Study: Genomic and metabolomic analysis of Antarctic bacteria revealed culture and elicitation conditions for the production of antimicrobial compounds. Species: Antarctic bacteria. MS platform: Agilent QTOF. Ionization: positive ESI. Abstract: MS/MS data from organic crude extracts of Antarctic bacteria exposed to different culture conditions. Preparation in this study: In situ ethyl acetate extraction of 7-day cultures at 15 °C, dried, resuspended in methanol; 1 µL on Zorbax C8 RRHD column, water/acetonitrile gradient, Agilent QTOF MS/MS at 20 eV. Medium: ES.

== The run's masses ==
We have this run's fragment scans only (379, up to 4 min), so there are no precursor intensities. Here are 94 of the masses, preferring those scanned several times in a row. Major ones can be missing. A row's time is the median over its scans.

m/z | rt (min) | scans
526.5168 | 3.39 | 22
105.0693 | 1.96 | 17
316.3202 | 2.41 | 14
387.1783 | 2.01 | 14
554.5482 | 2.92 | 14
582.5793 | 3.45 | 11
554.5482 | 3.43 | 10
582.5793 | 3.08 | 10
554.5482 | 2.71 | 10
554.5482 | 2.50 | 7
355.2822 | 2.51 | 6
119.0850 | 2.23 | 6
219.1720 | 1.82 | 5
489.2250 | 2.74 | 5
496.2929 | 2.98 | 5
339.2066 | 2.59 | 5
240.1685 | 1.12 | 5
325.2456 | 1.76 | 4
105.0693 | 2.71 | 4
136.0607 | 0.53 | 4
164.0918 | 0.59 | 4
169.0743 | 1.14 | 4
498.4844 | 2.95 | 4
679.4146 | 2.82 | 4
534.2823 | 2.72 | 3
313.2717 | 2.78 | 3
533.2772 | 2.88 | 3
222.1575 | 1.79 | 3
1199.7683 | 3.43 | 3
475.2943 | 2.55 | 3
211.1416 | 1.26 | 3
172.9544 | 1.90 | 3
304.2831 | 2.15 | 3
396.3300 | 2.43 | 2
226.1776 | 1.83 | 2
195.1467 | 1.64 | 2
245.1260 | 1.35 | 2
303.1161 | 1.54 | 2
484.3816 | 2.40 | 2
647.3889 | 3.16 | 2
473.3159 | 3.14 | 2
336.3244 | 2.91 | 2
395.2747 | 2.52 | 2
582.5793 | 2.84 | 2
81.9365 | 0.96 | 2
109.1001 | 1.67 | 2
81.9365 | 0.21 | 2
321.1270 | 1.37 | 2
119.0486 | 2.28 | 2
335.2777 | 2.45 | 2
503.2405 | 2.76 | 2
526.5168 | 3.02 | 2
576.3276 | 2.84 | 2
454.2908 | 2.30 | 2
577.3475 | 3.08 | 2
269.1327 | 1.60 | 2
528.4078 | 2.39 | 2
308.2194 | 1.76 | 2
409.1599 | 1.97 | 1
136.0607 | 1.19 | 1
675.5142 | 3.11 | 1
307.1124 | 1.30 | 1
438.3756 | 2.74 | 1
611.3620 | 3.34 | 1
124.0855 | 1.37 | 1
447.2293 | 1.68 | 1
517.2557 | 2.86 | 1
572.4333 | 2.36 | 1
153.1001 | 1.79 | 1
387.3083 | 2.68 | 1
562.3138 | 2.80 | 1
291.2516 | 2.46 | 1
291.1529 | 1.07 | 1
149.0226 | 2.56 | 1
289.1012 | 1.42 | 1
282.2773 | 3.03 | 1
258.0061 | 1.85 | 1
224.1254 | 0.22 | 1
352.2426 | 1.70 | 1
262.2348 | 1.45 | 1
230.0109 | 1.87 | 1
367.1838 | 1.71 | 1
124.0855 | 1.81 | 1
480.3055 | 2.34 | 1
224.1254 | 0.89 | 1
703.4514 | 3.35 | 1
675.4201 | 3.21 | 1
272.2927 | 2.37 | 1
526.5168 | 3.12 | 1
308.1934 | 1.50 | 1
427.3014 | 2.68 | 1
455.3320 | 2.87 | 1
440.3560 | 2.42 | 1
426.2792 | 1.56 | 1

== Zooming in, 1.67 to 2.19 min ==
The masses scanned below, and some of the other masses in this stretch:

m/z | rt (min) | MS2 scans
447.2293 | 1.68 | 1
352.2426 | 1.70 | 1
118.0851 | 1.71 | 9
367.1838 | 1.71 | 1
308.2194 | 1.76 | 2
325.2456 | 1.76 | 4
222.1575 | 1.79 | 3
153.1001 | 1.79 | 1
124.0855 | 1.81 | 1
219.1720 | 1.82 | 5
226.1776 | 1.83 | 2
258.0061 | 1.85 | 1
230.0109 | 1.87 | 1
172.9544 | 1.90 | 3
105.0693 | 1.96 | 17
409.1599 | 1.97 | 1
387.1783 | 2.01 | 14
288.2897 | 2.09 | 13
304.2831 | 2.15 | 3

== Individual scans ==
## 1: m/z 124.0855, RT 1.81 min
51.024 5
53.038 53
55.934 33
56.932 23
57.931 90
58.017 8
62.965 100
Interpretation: Likely inorganic or metal-containing ion. A better scan would help confirm this. Estimated probability 0.75.

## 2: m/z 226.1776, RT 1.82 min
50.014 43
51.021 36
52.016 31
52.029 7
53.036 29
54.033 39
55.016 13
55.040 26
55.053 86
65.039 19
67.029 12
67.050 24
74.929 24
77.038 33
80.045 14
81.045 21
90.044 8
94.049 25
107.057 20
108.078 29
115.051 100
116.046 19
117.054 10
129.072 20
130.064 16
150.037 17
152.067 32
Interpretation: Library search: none. No formula scored well. Low-mass fragments fit 55.053 C4H7+, 55.016 C3H3O+, 54.033 C3H4N+.

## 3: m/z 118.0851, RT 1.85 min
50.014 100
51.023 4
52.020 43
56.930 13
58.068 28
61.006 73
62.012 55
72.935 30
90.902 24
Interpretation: The ion is C5H12NO2+. A better scan would help confirm this. Some main peaks are unassigned, so the spectrum may be mixed.

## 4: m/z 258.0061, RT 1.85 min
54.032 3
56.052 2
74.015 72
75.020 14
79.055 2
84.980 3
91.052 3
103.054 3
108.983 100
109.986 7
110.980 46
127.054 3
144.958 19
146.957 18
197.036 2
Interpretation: Tentative composition C11H10Cl2NO2+. Estimated probability 0.50.

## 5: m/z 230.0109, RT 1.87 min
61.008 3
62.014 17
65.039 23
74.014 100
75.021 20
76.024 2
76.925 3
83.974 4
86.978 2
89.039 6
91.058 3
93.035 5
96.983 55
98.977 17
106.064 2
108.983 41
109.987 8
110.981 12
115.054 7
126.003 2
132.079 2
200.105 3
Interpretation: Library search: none. Formula candidates: C8H8NO5S+, score 0.67; C10H10Cl2NO+, score 0.15. If right, neutral C8H7NO5S, [M+H]+. If C8H8NO5S+: fragments: 89.039 C7H5+, 65.039 C5H5+.

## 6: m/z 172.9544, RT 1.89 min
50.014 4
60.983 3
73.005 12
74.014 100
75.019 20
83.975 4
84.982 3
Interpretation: Likely inorganic or metal-containing ion. A better scan would help confirm this. Estimated probability 0.66.

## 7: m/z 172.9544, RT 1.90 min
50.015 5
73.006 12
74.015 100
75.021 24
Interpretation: Likely inorganic or metal-containing ion. A better scan would help confirm this. Estimated probability 0.67.

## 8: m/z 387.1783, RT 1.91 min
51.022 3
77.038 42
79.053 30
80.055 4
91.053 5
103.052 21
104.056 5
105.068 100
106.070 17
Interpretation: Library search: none. Formula candidates: C22H27O6+, score 0.88. If C22H27O6+: assigned ions: 105.068 C8H9+, 103.052 C8H7+, 91.053 C7H7+, 79.053 C6H7+, 77.038 C6H5+.

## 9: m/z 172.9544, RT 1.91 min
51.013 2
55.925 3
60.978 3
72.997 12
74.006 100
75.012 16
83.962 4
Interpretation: Likely inorganic or metal-containing ion. A better scan would help confirm this. Estimated probability 0.66.

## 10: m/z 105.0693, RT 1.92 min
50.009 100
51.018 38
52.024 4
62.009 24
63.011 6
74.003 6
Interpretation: The ion is C8H9+. Some main peaks are unassigned, so the spectrum may be mixed.

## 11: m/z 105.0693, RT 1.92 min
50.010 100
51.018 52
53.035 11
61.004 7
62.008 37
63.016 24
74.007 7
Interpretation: The ion is C8H9+. Some main peaks are unassigned, so the spectrum may be mixed.

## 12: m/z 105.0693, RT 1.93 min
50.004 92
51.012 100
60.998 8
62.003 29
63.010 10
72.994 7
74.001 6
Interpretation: The ion is C8H9+. A better scan would help confirm this. Some main peaks are unassigned, so the spectrum may be mixed.

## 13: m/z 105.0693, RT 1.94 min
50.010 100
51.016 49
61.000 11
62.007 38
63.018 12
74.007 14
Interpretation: The ion is C8H9+. Some main peaks are unassigned, so the spectrum may be mixed.

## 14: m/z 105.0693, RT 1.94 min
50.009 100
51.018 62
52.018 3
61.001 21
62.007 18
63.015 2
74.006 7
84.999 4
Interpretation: The ion is C8H9+. Some main peaks are unassigned, so the spectrum may be mixed.

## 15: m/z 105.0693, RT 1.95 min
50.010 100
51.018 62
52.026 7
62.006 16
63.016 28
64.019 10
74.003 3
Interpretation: The ion is C8H9+. Some main peaks are unassigned, so the spectrum may be mixed.

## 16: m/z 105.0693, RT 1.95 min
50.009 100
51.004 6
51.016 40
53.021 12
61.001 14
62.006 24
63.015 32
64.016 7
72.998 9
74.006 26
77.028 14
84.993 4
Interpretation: The ion is C8H9+. Some main peaks are unassigned, so the spectrum may be mixed.

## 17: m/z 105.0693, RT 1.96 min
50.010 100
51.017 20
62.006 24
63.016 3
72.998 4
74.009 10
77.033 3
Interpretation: The ion is C8H9+. Some main peaks are unassigned, so the spectrum may be mixed.

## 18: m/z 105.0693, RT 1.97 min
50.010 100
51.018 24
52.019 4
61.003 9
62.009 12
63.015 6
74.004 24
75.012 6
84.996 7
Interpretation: The ion is C8H9+. Some main peaks are unassigned, so the spectrum may be mixed.

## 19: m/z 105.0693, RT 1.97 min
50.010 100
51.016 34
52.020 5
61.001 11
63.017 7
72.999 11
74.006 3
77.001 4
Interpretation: The ion is C8H9+. Some main peaks are unassigned, so the spectrum may be mixed.

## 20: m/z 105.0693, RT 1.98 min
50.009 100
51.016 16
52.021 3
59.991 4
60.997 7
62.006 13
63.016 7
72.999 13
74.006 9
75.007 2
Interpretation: The ion is C8H9+. Some main peaks are unassigned, so the spectrum may be mixed.

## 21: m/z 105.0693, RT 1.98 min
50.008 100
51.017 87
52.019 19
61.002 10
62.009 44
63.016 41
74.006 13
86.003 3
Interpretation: The ion is C8H9+. Some main peaks are unassigned, so the spectrum may be mixed.

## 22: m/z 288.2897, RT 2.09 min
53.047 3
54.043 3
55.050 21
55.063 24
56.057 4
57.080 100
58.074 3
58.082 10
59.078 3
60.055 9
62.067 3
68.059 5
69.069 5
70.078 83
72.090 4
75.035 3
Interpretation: The ion is C17H38NO2+. A better scan would help confirm this. Some main peaks are unassigned, so the spectrum may be mixed.

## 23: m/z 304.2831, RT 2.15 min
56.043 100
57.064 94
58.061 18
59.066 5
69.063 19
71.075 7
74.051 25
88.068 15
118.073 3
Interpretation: Tentative composition C17H38NO3+. This ion alone may not settle the call. Some main peaks are unassigned, so the spectrum may be mixed.

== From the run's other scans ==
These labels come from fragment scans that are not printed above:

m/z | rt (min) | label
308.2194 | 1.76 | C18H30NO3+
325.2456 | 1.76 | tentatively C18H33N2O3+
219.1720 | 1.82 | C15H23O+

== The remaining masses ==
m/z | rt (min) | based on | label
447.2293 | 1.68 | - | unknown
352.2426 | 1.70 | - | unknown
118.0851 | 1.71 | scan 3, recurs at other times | probably C5H12NO2+ (the spectrum may be mixed) (perhaps background, or a peak's tail)
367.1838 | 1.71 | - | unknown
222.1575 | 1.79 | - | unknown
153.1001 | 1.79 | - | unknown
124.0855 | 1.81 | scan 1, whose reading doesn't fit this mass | unknown
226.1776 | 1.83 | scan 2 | unknown
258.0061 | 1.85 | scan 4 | tentatively C11H10Cl2NO2+
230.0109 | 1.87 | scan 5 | unknown
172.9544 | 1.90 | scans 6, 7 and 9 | probably an inorganic or metal-containing ion
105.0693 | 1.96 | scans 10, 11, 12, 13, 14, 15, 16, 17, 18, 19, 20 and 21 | probably C8H9+ (the spectrum may be mixed)
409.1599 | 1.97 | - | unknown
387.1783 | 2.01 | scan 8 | unknown
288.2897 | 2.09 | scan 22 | probably C17H38NO2+ (the spectrum may be mixed)
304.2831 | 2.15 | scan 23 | tentatively C17H38NO3+ (the spectrum may be mixed)